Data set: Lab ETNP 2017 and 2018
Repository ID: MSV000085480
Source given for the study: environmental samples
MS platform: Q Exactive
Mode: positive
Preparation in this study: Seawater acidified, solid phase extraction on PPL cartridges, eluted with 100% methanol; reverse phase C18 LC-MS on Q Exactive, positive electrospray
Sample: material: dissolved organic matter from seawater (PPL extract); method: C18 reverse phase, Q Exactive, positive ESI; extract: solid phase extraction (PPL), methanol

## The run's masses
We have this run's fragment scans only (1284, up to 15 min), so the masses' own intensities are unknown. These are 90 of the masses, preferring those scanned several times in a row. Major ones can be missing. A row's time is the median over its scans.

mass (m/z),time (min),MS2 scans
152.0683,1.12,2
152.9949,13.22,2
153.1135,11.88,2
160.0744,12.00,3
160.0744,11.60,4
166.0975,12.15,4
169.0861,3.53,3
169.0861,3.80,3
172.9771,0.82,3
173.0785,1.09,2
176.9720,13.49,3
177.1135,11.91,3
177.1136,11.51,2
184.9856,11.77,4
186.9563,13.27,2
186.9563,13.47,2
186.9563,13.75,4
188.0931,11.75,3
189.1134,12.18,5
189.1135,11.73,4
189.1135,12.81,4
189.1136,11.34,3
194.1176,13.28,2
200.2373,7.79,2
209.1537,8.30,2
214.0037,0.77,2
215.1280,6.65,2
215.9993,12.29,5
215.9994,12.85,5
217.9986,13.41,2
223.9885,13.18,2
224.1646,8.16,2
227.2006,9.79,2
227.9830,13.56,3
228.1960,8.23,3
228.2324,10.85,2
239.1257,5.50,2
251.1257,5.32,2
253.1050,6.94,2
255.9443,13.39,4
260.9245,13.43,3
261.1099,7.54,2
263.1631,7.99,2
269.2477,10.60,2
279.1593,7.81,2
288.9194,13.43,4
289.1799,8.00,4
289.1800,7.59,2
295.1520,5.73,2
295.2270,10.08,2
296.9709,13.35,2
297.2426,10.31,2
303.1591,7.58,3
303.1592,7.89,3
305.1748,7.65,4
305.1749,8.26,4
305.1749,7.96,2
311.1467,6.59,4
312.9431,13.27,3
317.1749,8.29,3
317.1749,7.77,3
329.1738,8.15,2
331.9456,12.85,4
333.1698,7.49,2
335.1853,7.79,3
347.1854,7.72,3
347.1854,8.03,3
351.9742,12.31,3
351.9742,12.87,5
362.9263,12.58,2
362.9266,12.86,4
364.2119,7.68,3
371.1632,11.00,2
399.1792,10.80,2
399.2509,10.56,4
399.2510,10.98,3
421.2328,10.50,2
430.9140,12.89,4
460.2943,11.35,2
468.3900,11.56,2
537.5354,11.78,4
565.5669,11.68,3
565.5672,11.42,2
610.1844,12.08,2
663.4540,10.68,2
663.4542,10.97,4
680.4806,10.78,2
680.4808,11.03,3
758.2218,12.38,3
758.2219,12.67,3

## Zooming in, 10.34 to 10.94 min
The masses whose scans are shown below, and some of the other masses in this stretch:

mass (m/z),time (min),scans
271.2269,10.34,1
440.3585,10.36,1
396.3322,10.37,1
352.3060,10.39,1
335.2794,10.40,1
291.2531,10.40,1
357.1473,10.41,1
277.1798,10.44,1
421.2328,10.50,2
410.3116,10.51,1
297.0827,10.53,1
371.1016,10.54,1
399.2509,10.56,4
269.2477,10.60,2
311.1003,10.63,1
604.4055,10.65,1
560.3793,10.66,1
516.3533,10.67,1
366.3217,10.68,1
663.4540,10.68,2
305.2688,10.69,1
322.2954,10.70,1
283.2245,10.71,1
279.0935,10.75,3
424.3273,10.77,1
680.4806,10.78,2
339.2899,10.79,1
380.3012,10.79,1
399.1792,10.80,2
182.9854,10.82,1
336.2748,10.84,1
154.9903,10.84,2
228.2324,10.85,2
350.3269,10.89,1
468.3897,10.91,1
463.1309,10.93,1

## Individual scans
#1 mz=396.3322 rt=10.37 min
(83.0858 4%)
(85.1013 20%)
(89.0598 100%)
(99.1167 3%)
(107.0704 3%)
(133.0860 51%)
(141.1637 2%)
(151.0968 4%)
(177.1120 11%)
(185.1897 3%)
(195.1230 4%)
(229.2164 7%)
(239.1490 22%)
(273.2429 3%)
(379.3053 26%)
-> [M+NH4]+ of C20H42O6; a weak lead is 2-[2-[2-[2-(2-decoxyethoxy)ethoxy]ethoxy]ethoxy]ethanol, CCCCCCCCCCOCCOCCOCCOCCOCCO or something close to it. Estimated probability 0.51. Likely class: Organooxygen compounds.
Peak assignments:
- 83.0858 C6H11+
- 85.1013 C6H13+
- 89.0598 C4H9O2+
- 133.0860 C6H13O3+
- 177.1120 C8H17O4+
- 239.1490 C10H23O6+
- 379.3053 C20H43O6+ (NH3 lost)

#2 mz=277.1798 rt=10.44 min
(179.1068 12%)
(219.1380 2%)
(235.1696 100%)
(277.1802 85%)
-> Likely formula C17H24O3 ([M+H]+, ion C17H25O3+). Estimated probability 0.74.
Peak assignments:
- 179.1068 C11H15O2+ (C6H10O lost)
- 235.1696 C15H23O2+ (C2H2O lost)
- 277.1802 precursor
Chance of each structure for C17H24O3 [M+H]+:
- (3,6-ditert-butyl-2-formylphenyl) acetate, CC(=O)Oc1c(C(C)(C)C)ccc(C(C)(C)C)c1C=O: 9%
- (2,6-ditert-butyl-4-formylphenyl) acetate, CC(=O)Oc1c(C(C)(C)C)cc(C=O)cc1C(C)(C)C: 4%
- CC(=O)OC=C1C=C(C(C)(C)C)C(=O)C(C(C)(C)C)=C1: 3%
- not listed: 84%

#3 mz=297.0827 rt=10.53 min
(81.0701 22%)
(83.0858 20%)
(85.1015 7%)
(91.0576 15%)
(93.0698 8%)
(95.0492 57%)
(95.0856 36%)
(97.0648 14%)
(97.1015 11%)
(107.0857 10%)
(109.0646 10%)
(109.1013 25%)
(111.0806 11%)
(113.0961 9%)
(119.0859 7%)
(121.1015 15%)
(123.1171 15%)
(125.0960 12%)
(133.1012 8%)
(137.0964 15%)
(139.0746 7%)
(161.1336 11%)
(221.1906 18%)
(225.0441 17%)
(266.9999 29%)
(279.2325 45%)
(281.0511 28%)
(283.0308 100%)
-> By mass alone: 133.1012 C10H13+, 113.0961 C7H13O+, 109.0646 C7H9O+, 97.0648 C6H9O+, 95.0856 C7H11+, 95.0492 C6H7O+, 93.0698 C7H9+, 85.1015 C6H13+, 83.0858 C6H11+, 81.0701 C6H9+.

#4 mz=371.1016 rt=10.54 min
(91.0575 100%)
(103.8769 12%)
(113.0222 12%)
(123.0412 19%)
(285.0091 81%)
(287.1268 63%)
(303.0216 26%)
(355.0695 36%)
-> Reads as siloxane background ion. Estimated probability 0.51.

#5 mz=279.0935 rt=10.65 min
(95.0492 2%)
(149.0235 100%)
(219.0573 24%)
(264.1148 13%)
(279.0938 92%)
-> The ion is C18H16OP+. Much of the strong signal is not assigned to this ion.

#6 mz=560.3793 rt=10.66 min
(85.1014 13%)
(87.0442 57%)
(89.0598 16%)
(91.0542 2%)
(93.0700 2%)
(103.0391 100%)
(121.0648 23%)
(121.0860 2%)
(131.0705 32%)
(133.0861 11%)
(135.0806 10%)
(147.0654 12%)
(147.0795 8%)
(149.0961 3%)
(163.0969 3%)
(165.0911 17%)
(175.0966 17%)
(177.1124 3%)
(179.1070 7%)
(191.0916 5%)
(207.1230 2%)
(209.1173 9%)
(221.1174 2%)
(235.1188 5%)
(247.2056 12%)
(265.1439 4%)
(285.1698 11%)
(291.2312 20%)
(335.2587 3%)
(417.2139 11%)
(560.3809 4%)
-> [M+NH4]+ of C29H50O9; a weak lead is CCCCCCCCCc1ccc(OCCOCCOCCOCCOCCOCCOCC(=O)O)cc1 or something close to it. Estimated probability 0.52.
Peak assignments:
- 85.1014 C6H13+
- 87.0442 C4H7O2+
- 89.0598 C4H9O2+
- 103.0391 C4H7O3+
- 121.0648 C8H9O+
- 131.0705 C6H11O3+
- 133.0861 C6H13O3+
- 135.0806 C9H11O+
- 147.0654 C6H11O4+
- 165.0911 C10H13O2+
- 175.0966 C8H15O4+
- 179.1070 C11H15O2+
- 191.0916 C8H15O5+
- 209.1173 C12H17O3+
- 235.1188 C10H19O6+
- 247.2056 C17H27O+
- 285.1698 C15H25O5+
- 291.2312 C19H31O2+
- 417.2139 C20H33O9+
- 560.3809 precursor
Chance of each structure for C29H50O9 [M+NH4]+:
- CCCCCCCCCc1ccc(OCCOCCOCCOCCOCCOCCOCC(=O)O)cc1: 36%
- CCC(C)CCC(CC)c1ccc(OCCOCCOCCOCCOCCOCCOCC(=O)O)cc1: 8%
- not listed: 56%

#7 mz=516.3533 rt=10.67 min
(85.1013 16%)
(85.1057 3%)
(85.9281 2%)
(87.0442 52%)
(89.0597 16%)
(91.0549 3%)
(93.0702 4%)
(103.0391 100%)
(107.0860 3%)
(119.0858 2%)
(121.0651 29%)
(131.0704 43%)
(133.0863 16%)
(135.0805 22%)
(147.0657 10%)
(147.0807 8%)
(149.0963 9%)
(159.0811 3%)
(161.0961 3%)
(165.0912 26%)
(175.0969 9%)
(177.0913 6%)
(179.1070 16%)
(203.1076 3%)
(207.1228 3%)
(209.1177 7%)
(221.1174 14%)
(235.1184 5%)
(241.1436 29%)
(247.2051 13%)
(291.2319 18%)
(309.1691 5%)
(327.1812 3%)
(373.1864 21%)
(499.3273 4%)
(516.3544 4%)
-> [M+NH4]+ of C27H46O8; a weak lead is CCCCCCCCCc1ccc(OCCOCCOCCOCCOCCOCC(=O)O)cc1 or something close to it. Estimated probability 0.52.
Peak assignments:
- 85.1013 C6H13+
- 87.0442 C4H7O2+
- 103.0391 C4H7O3+
- 121.0651 C8H9O+
- 131.0704 C6H11O3+
- 135.0805 C9H11O+
- 147.0657 C6H11O4+
- 147.0807 C10H11O+
- 149.0963 C10H13O+
- 165.0912 C10H13O2+
- 175.0969 C8H15O4+
- 177.0913 C11H13O2+
- 179.1070 C11H15O2+
- 209.1177 C12H17O3+
- 221.1174 C13H17O3+
- 235.1184 C10H19O6+
- 241.1436 C13H21O4+
- 247.2051 C17H27O+
- 291.2319 C19H31O2+
- 373.1864 C18H29O8+
- 516.3544 precursor
Chance of each structure for C27H46O8 [M+NH4]+:
- CCCCCCCCCc1ccc(OCCOCCOCCOCCOCCOCC(=O)O)cc1: 42%
- CCC(C)CCC(CC)c1ccc(OCCOCCOCCOCCOCCOCC(=O)O)cc1: 8%
- not listed: 50%

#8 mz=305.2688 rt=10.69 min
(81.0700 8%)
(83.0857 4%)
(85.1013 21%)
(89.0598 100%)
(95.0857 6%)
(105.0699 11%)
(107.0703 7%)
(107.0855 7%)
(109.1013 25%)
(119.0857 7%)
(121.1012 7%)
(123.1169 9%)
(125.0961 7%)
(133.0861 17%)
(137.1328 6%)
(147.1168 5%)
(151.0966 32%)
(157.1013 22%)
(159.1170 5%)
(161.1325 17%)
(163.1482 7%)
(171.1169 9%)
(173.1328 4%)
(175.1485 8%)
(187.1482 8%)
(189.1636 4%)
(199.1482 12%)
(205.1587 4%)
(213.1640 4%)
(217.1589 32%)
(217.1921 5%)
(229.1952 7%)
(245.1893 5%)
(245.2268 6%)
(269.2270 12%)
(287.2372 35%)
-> [M+H]+ of C17H36O4; a weak lead is 2-[2-(2-undecoxyethoxy)ethoxy]ethanol, CCCCCCCCCCCOCCOCCOCCO or something close to it. Estimated probability 0.57. Likely class: Organooxygen compounds.
Peak assignments:
- 81.0700 C6H9+
- 83.0857 C6H11+
- 85.1013 C6H13+
- 95.0857 C7H11+
- 105.0699 C8H9+
- 107.0703 C4H11O3+
- 107.0855 C8H11+
- 109.1013 C8H13+
- 119.0857 C9H11+
- 121.1012 C9H13+
- 123.1169 C9H15+
- 125.0961 C8H13O+
- 137.1328 C10H17+
- 147.1168 C11H15+
- 151.0966 C6H15O4+
- 161.1325 C12H17+
- 163.1482 C12H19+

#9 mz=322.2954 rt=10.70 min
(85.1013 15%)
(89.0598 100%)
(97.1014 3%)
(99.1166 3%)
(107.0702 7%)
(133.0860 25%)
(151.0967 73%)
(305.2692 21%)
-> Comes out with scan 8, and the two masses fit one molecule, C17H36O4, as [M+H]+ there and [M+NH4]+ here. [M+NH4]+ of C17H36O4; a weak lead is 2-[2-(2-undecoxyethoxy)ethoxy]ethanol, CCCCCCCCCCCOCCOCCOCCO or something close to it. Estimated probability 0.69. Likely class: Organooxygen compounds.
Peak assignments:
- 85.1013 C6H13+
- 107.0702 C4H11O3+
- 151.0967 C6H15O4+
- 305.2692 C17H37O4+ (NH3 lost)

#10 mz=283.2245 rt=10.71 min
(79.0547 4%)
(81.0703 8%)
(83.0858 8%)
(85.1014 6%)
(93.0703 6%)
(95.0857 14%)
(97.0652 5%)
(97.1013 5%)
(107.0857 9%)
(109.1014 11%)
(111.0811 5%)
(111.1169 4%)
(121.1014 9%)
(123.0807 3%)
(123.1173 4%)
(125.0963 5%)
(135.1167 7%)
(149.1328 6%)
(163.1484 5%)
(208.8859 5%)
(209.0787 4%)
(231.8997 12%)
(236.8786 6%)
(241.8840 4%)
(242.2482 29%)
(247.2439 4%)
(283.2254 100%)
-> Best ion formula, uncertain: C17H31O3+. Estimated probability 0.74.
Peak assignments:
- 79.0547 C6H7+
- 81.0703 C6H9+
- 83.0858 C6H11+
- 85.1014 C6H13+
- 93.0703 C7H9+
- 95.0857 C7H11+
- 97.0652 C6H9O+
- 97.1013 C7H13+
- 107.0857 C8H11+
- 109.1014 C8H13+
- 111.0811 C7H11O+
- 111.1169 C8H15+
- 121.1014 C9H13+
- 123.0807 C8H11O+
- 123.1173 C9H15+
- 125.0963 C8H13O+
- 135.1167 C10H15+
- 149.1328 C11H17+
- 163.1484 C12H19+
- 283.2254 precursor

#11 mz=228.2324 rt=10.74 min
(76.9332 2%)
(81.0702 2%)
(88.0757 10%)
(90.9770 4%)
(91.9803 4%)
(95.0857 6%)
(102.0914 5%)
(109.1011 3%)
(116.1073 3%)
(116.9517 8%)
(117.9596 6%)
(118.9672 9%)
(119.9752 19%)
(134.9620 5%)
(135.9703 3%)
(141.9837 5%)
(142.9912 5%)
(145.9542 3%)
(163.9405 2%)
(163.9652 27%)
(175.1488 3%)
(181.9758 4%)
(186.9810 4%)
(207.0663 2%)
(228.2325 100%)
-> The ion is C14H30NO+.

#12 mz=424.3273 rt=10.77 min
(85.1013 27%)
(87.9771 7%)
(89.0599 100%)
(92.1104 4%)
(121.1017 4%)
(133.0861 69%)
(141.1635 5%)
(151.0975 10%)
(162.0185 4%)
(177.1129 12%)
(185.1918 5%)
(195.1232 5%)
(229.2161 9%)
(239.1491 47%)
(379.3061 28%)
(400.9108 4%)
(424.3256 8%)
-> Best ion formula, uncertain: C21H46NO7+. Estimated probability 0.58.
Peak assignments:
- 85.1013 C6H13+
- 89.0599 C4H9O2+
- 121.1017 C9H13+
- 133.0861 C6H13O3+
- 141.1635 C10H21+
- 151.0975 C6H15O4+
- 177.1129 C8H17O4+
- 195.1232 C8H19O5+
- 229.2161 C14H29O2+
- 239.1491 C10H23O6+
- 379.3061 C20H43O6+ (CH3NO lost)
- 424.3256 precursor
Chance of each structure for C21H42O7 [M+NH4]+:
- CCCCCCCCCCOCCOCCOCCOCCOCCOC=O (in silico): 13%
- not listed: 87%

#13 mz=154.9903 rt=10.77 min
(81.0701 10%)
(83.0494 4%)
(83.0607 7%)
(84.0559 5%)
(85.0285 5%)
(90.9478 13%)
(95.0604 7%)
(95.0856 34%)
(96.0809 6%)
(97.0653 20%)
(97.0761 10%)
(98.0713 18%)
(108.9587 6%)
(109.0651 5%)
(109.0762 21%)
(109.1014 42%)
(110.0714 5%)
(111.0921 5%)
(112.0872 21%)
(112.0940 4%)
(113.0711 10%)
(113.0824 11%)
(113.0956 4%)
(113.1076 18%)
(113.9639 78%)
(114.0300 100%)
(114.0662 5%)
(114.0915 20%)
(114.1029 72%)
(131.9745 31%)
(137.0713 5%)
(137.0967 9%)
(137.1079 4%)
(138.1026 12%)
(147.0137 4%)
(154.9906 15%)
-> Not annotated.

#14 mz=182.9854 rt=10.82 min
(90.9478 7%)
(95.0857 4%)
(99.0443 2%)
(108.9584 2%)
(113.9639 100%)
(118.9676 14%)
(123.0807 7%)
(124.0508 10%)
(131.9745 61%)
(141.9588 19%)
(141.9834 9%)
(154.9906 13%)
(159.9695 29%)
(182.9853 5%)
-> Reads as inorganic or metal-containing ion. This scan alone may not settle the call. Estimated probability 0.78.

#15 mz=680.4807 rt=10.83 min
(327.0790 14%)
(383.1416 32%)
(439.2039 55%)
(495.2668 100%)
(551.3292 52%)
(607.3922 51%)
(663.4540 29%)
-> Likely Tris(2,4-di-tert-butylphenyl)phosphate, CC(C)(C)c1ccc(OP(=O)(Oc2ccc(C(C)(C)C)cc2C(C)(C)C)Oc2ccc(C(C)(C)C)cc2C(C)(C)C)c(C(C)(C)C)c1 (C42H63O4P, [M+NH4]+). Estimated probability 0.84. Likely class: Organic phosphoric acids and derivatives.
Peak assignments:
- 327.0790 C18H16O4P+
- 383.1416 C22H24O4P+
- 439.2039 C26H32O4P+
- 495.2668 C30H40O4P+
- 551.3292 C34H48O4P+
- 607.3922 C38H56O4P+ (C4H11N lost)
- 663.4540 C42H64O4P+ (NH3 lost)
Chance of each structure for C42H63O4P [M+NH4]+:
- Tris(2,4-di-tert-butylphenyl)phosphate, CC(C)(C)c1ccc(OP(=O)(Oc2ccc(C(C)(C)C)cc2C(C)(C)C)Oc2ccc(C(C)(C)C)cc2C(C)(C)C)c(C(C)(C)C)c1: 84%
- not listed: 16%

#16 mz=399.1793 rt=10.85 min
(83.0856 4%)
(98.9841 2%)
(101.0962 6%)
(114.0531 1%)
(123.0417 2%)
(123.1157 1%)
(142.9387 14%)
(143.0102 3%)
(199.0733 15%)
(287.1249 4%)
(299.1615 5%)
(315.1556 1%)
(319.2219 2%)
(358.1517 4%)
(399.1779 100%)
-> Precursor loses SO3 to 319.2219. By mass alone: 101.0962 C6H13O+, 83.0856 C6H11+.

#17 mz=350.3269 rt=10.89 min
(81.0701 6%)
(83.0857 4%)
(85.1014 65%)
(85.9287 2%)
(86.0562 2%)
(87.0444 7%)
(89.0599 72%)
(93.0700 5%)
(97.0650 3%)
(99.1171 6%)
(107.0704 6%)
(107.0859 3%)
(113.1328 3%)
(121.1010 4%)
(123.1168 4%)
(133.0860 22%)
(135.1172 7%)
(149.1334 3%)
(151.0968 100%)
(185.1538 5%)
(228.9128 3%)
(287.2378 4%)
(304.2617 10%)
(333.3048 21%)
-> [M+NH4]+ of C19H40O4; a weak lead is 2-[2-(2-tridecoxyethoxy)ethoxy]ethanol, CCCCCCCCCCCCCOCCOCCOCCO or something close to it. Estimated probability 0.56. Likely class: Organooxygen compounds.
Peak assignments:
- 81.0701 C6H9+
- 83.0857 C6H11+
- 85.1014 C6H13+
- 87.0444 C4H7O2+
- 93.0700 C7H9+
- 99.1171 C7H15+
- 107.0704 C4H11O3+
- 123.1168 C9H15+
- 135.1172 C10H15+
- 151.0968 C6H15O4+
- 185.1538 C11H21O2+

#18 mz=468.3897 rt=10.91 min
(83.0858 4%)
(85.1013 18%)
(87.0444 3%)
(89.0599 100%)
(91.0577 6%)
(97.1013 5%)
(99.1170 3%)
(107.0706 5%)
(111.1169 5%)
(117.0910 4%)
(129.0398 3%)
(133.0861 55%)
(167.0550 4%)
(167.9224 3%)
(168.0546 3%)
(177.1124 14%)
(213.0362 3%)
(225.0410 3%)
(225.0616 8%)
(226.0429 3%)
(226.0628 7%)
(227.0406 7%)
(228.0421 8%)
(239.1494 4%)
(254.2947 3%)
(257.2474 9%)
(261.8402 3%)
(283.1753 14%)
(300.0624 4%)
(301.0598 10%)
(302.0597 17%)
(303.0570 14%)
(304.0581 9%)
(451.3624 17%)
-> [M+NH4]+ of C24H50O7; a weak lead is Hexaethylene glycol monododecyl ether, CCCCCCCCCCCCOCCOCCOCCOCCOCCOCCO or something close to it. Estimated probability 0.52. Likely class: Organooxygen compounds.
Peak assignments:
- 83.0858 C6H11+
- 85.1013 C6H13+
- 97.1013 C7H13+
- 107.0706 C4H11O3+
- 111.1169 C8H15+
- 239.1494 C10H23O6+
- 257.2474 C16H33O2+
- 283.1753 C12H27O7+
- 451.3624 C24H51O7+ (NH3 lost)
Chance of each structure for C24H50O7 [M+NH4]+:
- Hexaethylene glycol monododecyl ether, CCCCCCCCCCCCOCCOCCOCCOCCOCCOCCO: 45%
- not listed: 55%

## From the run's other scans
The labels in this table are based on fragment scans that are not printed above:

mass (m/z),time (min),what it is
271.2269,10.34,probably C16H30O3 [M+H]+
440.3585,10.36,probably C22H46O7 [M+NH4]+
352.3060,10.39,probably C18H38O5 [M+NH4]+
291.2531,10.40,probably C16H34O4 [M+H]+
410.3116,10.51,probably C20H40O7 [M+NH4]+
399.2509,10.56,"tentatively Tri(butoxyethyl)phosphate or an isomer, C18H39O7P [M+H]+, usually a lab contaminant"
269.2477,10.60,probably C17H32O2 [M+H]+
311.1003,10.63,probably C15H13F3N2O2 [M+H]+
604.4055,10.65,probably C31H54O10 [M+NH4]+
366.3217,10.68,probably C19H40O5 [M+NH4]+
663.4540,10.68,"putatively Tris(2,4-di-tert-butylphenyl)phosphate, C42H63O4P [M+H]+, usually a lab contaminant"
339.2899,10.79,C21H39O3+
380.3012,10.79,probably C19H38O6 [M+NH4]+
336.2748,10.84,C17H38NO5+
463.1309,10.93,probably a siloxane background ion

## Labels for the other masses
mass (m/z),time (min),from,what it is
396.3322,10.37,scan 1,"tentatively 2-[2-[2-[2-(2-decoxyethoxy)ethoxy]ethoxy]ethoxy]ethanol or an isomer, C20H42O6 [M+NH4]+, usually a lab contaminant"
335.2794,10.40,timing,probably [M+H]+ of the molecule that gives 352.3060 (C18H38O5)
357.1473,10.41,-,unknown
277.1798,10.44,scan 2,probably C17H24O3 [M+H]+
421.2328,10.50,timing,"probably [M+Na]+ of the molecule that gives 399.2509 (tentatively Tri(butoxyethyl)phosphate or an isomer), usually a lab contaminant"
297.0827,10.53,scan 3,unknown
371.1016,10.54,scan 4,probably a siloxane background ion
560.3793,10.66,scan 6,"tentatively CCCCCCCCCc1ccc(OCCOCCOCCOCCOCCOCCOCC(=O)O)cc1 or an isomer, C29H50O9 [M+NH4]+, usually a lab contaminant"
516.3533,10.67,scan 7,"tentatively CCCCCCCCCc1ccc(OCCOCCOCCOCCOCCOCC(=O)O)cc1 or an isomer, C27H46O8 [M+NH4]+, usually a lab contaminant"
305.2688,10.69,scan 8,"tentatively 2-[2-(2-undecoxyethoxy)ethoxy]ethanol or an isomer, C17H36O4 [M+H]+, usually a lab contaminant"
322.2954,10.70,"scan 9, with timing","probably [M+NH4]+ of the molecule that gives 305.2688 (tentatively 2-[2-(2-undecoxyethoxy)ethoxy]ethanol or an isomer), usually a lab contaminant"
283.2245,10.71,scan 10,tentatively C17H31O3+
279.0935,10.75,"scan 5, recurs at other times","probably C18H16OP+ (the spectrum may be mixed) (perhaps background, or a peak's tail)"
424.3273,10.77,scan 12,tentatively C21H46NO7+
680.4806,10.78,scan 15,"likely Tris(2,4-di-tert-butylphenyl)phosphate, C42H63O4P [M+NH4]+, usually a lab contaminant"
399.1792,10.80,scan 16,unknown
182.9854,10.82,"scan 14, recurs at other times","probably an inorganic or metal-containing ion (perhaps background, or a peak's tail)"
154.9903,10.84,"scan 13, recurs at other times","unknown (perhaps background, or a peak's tail)"
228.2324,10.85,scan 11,probably C14H30NO+
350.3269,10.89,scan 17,"tentatively 2-[2-(2-tridecoxyethoxy)ethoxy]ethanol or an isomer, C19H40O4 [M+NH4]+, usually a lab contaminant"
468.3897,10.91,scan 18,"tentatively Hexaethylene glycol monododecyl ether or an isomer, C24H50O7 [M+NH4]+, usually a lab contaminant"

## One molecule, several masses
- At 10.39 min, 2 masses probably come from one molecule, C18H38O5: 352.3060 [M+NH4]+ and 335.2794 [M+H]+.
- At 10.56 min, 2 masses probably come from one molecule, tentatively Tri(butoxyethyl)phosphate or an isomer (C18H39O7P), usually a lab contaminant: 399.2509 [M+H]+ and 421.2328 [M+Na]+.
- At 10.69 min, 2 masses probably come from one molecule, tentatively 2-[2-(2-undecoxyethoxy)ethoxy]ethanol or an isomer (C17H36O4), usually a lab contaminant: 305.2688 [M+H]+ and 322.2954 [M+NH4]+.